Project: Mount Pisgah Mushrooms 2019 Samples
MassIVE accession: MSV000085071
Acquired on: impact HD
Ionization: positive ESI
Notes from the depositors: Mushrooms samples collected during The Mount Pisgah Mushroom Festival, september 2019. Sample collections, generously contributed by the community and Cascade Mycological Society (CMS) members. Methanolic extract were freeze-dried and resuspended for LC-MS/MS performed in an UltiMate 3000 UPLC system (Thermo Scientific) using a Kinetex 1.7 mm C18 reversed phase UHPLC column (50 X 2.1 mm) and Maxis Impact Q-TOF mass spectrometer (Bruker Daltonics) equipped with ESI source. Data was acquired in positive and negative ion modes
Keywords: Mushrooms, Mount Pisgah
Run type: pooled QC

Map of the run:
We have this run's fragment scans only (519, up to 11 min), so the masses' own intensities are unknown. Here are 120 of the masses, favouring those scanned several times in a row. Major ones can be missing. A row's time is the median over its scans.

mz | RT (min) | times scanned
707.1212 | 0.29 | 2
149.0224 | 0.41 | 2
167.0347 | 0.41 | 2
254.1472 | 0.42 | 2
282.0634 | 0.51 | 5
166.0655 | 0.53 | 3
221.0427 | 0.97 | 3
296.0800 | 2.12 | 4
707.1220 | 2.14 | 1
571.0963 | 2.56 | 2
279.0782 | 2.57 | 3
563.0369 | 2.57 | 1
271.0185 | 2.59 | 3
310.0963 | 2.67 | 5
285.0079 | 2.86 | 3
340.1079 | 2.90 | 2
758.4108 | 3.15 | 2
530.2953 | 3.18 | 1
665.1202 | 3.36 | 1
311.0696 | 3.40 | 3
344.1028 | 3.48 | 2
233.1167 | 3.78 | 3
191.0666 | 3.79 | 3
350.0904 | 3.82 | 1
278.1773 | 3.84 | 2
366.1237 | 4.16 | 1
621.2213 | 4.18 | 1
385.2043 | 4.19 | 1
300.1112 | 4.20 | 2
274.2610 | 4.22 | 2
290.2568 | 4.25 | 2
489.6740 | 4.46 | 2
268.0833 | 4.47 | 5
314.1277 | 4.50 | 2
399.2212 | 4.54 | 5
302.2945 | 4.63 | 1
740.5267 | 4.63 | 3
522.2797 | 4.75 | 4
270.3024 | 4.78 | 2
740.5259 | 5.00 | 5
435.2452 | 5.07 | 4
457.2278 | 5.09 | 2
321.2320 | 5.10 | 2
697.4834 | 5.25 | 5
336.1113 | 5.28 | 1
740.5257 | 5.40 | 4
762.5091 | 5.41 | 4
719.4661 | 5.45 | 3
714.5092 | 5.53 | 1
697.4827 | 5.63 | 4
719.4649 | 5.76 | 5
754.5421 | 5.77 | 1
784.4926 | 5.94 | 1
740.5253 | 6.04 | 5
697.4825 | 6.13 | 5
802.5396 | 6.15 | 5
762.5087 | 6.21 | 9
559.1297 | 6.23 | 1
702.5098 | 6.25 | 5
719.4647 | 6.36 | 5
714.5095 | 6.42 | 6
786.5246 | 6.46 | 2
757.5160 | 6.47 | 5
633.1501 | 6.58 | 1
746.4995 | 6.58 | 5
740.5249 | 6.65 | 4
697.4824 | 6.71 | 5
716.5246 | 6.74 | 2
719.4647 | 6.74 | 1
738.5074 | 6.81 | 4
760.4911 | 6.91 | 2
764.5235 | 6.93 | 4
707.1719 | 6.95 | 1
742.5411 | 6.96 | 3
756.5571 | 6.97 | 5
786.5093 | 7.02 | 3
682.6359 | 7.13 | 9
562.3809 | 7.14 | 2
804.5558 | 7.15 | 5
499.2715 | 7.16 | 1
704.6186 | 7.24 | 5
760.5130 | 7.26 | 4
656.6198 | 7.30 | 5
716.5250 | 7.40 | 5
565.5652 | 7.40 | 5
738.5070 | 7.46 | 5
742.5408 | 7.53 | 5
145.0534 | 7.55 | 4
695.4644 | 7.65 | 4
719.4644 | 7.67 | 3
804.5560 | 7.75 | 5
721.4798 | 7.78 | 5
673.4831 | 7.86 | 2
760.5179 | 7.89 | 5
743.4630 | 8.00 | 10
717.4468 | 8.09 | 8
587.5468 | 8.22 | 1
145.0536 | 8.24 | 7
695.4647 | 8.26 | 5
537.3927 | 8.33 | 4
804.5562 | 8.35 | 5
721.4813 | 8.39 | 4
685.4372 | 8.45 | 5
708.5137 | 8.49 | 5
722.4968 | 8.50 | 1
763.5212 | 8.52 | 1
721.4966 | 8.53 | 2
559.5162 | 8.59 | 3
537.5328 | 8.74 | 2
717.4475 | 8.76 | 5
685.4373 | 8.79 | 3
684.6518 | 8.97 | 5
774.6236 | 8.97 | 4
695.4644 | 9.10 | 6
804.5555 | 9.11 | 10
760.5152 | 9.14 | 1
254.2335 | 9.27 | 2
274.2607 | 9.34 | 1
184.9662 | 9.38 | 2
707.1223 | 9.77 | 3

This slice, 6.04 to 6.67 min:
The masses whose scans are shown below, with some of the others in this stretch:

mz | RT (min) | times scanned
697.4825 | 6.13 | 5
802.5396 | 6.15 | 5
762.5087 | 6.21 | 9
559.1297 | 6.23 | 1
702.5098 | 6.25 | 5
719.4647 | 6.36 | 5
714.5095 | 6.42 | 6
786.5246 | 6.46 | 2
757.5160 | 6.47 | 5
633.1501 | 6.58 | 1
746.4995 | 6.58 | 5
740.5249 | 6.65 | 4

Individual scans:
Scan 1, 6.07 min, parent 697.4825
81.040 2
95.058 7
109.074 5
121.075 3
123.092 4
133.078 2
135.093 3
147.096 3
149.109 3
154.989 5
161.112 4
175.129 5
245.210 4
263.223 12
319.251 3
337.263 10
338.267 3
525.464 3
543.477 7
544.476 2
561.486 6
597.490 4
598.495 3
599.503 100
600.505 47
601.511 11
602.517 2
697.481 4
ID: C39H70O8P+; most likely C39H69O8P as [M+H]+. No structure assigned. Estimated probability 0.92. Likely class: Glycerophospholipids.
Assigned peaks: 154.989 C6H4O3P+; 263.223 C14H31O4+; 543.477 C36H63O3+ (C3H7O5P lost); 561.486 C36H65O4+ (C3H5O4P lost); 599.503 C39H67O4+ (H3PO4 lost); 697.481 precursor

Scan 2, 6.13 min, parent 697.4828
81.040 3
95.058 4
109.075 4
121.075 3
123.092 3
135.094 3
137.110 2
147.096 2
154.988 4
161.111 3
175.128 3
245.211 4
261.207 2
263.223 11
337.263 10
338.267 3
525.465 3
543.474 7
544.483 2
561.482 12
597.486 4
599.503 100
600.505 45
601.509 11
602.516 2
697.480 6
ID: C39H70O8P+; most likely C39H69O8P as [M+H]+. No structure assigned. Estimated probability 0.92. Likely class: Glycerophospholipids.
Assigned peaks: 245.211 C14H29O3+; 263.223 C14H31O4+; 543.474 C36H63O3+ (C3H7O5P lost); 597.486 C39H65O4+; 599.503 C39H67O4+ (H3PO4 lost); 697.480 precursor

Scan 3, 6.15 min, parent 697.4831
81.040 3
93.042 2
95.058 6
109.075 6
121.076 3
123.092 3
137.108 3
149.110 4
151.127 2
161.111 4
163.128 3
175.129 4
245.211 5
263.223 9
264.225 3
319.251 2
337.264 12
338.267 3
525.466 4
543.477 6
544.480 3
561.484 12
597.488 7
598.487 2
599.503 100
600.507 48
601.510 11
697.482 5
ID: C39H70O8P+; most likely C39H69O8P as [M+H]+. No structure assigned. Estimated probability 0.92. Likely class: Glycerophospholipids.
Assigned peaks: 245.211 C14H29O3+; 543.477 C36H63O3+ (C3H7O5P lost); 597.488 C39H65O4+; 599.503 C39H67O4+ (H3PO4 lost); 697.482 precursor

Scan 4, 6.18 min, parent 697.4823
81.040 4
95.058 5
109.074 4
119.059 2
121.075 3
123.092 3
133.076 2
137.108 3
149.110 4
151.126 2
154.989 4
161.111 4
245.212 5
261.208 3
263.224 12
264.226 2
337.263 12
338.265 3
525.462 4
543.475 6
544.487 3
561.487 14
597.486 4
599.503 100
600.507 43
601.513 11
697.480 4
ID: C39H70O8P+; most likely C39H69O8P as [M+H]+. No structure assigned. Estimated probability 0.92. Likely class: Glycerophospholipids.
Assigned peaks: 154.989 C6H4O3P+; 245.212 C14H29O3+; 543.475 C36H63O3+ (C3H7O5P lost); 561.487 C36H65O4+ (C3H5O4P lost); 597.486 C39H65O4+; 599.503 C39H67O4+ (H3PO4 lost); 697.480 precursor

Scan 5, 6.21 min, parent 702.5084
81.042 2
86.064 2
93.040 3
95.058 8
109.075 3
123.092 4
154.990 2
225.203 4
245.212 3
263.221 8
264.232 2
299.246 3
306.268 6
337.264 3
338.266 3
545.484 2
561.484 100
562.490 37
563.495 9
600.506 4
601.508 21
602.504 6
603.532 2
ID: phosphatidylethanolamine; PE 33:2; C38H72NO8P; [M+H]+. Only the total of carbons and double bonds is known.
Assigned peaks: 263.221 C14H31O4+; 601.508 C38H67NO4+•

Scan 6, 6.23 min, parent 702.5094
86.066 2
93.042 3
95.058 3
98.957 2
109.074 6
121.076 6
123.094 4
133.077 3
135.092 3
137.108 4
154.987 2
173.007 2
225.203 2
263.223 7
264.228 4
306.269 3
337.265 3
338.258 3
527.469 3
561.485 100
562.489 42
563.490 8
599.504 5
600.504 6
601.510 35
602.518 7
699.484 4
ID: [M+H]+ of PE 33:2, C38H72NO8P (rule-based lipid annotation).
Assigned peaks: 561.485 C36H65O4+ (C2H8NO4P lost)

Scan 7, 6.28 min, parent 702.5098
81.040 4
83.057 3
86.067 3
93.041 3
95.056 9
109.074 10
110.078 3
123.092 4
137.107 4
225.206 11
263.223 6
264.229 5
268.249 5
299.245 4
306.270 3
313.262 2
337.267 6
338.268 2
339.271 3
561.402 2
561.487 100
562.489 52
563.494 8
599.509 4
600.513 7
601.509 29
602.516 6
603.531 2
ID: Fragments are those of a phosphatidylethanolamine. Mass fits PE 33:2, C38H72NO8P, as [M+H]+.
Assigned peaks: 263.223 C14H31O4+; 561.487 C36H65O4+ (C2H8NO4P lost); 600.513 C35H71NO4P+ (C3H2O4 lost); 601.509 C38H67NO4+•

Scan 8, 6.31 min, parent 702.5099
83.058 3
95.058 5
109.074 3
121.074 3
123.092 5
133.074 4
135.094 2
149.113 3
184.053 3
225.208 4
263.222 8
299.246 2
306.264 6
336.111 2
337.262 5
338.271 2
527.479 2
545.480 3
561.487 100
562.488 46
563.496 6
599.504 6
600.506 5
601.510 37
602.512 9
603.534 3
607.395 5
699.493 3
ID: Level 3: PE 33:2 | C38H72NO8P | [M+H]+. Only the total of carbons and double bonds is known.
Assigned peaks: 263.222 C14H31O4+; 306.264 C16H36NO4+; 561.487 C36H65O4+ (C2H8NO4P lost)

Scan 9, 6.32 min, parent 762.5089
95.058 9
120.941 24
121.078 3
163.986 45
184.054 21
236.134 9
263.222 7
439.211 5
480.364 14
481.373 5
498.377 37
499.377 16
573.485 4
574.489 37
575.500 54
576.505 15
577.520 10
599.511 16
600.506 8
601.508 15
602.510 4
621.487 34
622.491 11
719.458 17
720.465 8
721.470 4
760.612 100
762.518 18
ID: PE 38:7, C43H72NO8P, [M+H]+; phosphatidylethanolamine by its class-specific fragments.
Assigned peaks: 263.222 C14H31O4+; 573.485 C37H65O4+ (C6H8NO4P lost); 577.520 C37H69O4+ (C6H4NO4P lost); 621.487 C41H65O4+ (C2H8NO4P lost)

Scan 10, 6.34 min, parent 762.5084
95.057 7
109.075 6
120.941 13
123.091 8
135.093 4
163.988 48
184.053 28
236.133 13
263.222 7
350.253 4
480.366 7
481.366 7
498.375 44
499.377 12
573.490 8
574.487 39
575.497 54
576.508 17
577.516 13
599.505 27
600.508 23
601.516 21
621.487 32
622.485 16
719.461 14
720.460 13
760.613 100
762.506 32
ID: Ion formula probably C43H73NO8P+.

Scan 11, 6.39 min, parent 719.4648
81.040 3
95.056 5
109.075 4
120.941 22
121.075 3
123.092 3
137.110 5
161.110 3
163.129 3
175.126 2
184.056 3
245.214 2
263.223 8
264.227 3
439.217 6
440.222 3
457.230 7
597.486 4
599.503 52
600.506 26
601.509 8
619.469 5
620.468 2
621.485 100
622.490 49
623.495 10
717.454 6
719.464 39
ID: Tentatively the lipid PA 36:4 (C39H69O8P, [M+Na]+). Estimated probability 0.51.
Assigned peaks: 263.223 C14H31O4+; 457.230 C21H39NaO7P+; 597.486 C37H66NaO4+ (C2H3O4P lost); 599.503 C37H68NaO4+ (C2HO4P lost); 621.485 C39H66NaO4+ (H3PO4 lost); 719.464 precursor

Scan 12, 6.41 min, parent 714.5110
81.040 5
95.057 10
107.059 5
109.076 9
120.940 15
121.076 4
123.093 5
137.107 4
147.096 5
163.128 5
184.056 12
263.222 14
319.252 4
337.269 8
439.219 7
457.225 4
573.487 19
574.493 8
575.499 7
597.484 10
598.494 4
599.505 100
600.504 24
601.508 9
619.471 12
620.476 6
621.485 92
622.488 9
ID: Elutes with scan 11, and together they fit one molecule, C39H69O8P, as [M+Na]+ there and [M+NH4]+ here. That would make the ion C39H73NO8P+.
Assigned peaks: 263.222 C14H31O4+; 573.487 C37H65O4+ (C2H8NO4P lost); 598.494 C35H69NO4P+ (C4H4O4 lost); 619.471 C34H68O7P+ (C5H5NO lost); 621.485 C34H70O7P+ (C5H3NO lost)

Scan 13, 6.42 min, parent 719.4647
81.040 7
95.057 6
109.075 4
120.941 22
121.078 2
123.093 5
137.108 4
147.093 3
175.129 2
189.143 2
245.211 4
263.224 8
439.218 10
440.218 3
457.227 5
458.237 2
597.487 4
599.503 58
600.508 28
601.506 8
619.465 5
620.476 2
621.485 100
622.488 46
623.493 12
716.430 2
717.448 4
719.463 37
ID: Tentatively the lipid PA 36:4 (C39H69O8P, [M+Na]+). Estimated probability 0.51.
Assigned peaks: 597.487 C37H66NaO4+ (C2H3O4P lost); 599.503 C37H68NaO4+ (C2HO4P lost); 621.485 C39H66NaO4+ (H3PO4 lost); 719.463 precursor

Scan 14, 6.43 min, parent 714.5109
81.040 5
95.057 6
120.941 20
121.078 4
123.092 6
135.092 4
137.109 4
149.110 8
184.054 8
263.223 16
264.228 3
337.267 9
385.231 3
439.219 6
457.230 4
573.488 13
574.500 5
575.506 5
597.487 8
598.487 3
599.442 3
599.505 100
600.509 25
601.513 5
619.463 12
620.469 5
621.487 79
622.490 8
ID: Appears at about the same time as scan 11, and together they fit one molecule, C39H69O8P, as [M+Na]+ there and [M+NH4]+ here. Going by this scan only: Tentatively the lipid PE 34:3 (C39H72NO8P, [M+H]+). This scan alone may not settle the call. Estimated probability 0.70.
Assigned peaks: 263.223 C17H29NO+•; 573.488 C37H65O4+ (C2H8NO4P lost); 575.506 C37H67O4+ (C2H6NO4P lost); 621.487 C34H70O7P+ (C5H3NO lost)

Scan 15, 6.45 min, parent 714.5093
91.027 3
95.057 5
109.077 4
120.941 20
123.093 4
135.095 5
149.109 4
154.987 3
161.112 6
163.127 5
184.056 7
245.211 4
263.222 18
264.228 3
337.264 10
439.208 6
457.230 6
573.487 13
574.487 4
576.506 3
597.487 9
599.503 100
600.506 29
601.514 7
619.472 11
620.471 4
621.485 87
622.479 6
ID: Elutes with scan 11, and together they fit one molecule, C39H69O8P, as [M+Na]+ there and [M+NH4]+ here. From this scan alone: Likely the lipid PE 34:3 (C39H72NO8P, [M+H]+). This scan alone may not settle the call. Estimated probability 0.72.
Assigned peaks: 263.222 C14H31O4+; 573.487 C37H65O4+ (C2H8NO4P lost); 621.485 C34H70O7P+ (C5H3NO lost); 622.479 C33H69NO7P+ (C6H4O lost)

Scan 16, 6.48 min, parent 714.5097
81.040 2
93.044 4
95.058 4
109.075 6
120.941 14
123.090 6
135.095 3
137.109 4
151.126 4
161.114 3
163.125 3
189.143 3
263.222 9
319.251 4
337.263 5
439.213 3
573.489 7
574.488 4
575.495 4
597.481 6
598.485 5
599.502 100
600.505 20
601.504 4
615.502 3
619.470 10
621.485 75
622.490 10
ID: Comes out with scan 11, and the two masses fit one molecule, C39H69O8P, as [M+Na]+ there and [M+NH4]+ here. Without that clue: Likely the lipid PE 34:3 (C39H72NO8P, [M+H]+). This scan alone may not settle the call. Estimated probability 0.72.
Assigned peaks: 263.222 C14H31O4+; 573.489 C37H65O4+ (C2H8NO4P lost); 598.485 C38H64NO4+; 619.470 C34H68O7P+ (C5H5NO lost); 621.485 C34H70O7P+ (C5H3NO lost)

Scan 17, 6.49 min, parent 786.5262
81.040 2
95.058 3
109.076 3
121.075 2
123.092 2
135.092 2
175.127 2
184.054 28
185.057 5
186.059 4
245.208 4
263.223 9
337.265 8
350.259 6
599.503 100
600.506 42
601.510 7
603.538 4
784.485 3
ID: Ion formula probably C40H78NNaO10P+. Another ion of the same compound would help confirm this. Estimated probability 0.64.
Assigned peaks: 263.223 C14H31O4+

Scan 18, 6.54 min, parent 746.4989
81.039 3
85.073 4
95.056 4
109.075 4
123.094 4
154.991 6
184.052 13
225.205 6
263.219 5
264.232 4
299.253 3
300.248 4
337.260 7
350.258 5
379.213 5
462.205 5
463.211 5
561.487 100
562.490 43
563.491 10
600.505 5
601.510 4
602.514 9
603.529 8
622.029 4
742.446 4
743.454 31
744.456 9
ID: PS 33:2, C39H72NO10P, [M+H]+; phosphatidylserine by its class-specific fragments.
Assigned peaks: 463.211 C21H36O9P+; 561.487 C36H65O4+ (C3H8NO6P lost); 602.514 C38H68NO4+ (CH5O6P lost)

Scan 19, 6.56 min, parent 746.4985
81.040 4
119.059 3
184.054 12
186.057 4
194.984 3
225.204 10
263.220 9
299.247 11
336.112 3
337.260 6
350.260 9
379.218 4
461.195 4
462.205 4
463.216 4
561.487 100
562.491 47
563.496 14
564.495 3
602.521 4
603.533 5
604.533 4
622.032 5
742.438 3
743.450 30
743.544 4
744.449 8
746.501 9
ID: Lipid: PS 33:2 (C39H72NO10P, [M+H]+). Only the total of carbons and double bonds is known.
Assigned peaks: 263.220 C14H31O4+; 461.195 C21H34O9P+; 561.487 C36H65O4+ (C3H8NO6P lost); 746.501 precursor

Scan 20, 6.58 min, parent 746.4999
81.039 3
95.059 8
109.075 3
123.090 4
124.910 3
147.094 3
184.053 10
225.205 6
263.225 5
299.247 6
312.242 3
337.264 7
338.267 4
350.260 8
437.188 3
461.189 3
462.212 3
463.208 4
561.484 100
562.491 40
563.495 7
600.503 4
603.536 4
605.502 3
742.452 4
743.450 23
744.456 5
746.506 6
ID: Fragments are those of a phosphatidylserine. Mass fits PS 33:2, C39H72NO10P, as [M+H]+.
Assigned peaks: 338.267 C20H36NO3+

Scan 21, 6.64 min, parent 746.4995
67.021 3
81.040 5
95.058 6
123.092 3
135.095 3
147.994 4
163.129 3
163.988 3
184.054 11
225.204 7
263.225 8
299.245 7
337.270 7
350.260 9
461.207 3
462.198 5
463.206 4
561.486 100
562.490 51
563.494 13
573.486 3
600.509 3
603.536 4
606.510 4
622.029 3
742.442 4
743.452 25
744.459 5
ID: phosphatidylserine; PS 33:2; C39H72NO10P; [M+H]+. Only the total of carbons and double bonds is known.
Assigned peaks: 561.486 C36H65O4+ (C3H8NO6P lost)

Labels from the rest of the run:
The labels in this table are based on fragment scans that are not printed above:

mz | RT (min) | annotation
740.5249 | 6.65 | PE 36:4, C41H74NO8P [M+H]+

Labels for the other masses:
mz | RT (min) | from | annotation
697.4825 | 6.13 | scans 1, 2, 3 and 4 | probably C39H69O8P [M+H]+
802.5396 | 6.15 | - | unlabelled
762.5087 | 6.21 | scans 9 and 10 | PE 38:7, C43H72NO8P [M+H]+
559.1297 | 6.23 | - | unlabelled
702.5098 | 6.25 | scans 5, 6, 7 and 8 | PE 33:2, C38H72NO8P [M+H]+
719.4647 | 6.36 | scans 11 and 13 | tentatively PA 36:4, C39H69O8P [M+Na]+
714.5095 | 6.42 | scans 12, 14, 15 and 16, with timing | likely PE 34:3, C39H72NO8P [M+H]+, though it may just be [M+NH4]+ of the molecule that gives 719.4647 (tentatively PA 36:4)
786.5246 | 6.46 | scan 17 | tentatively C40H78NNaO10P+
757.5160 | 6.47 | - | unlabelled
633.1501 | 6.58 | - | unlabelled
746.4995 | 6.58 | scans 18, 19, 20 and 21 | PS 33:2, C39H72NO10P [M+H]+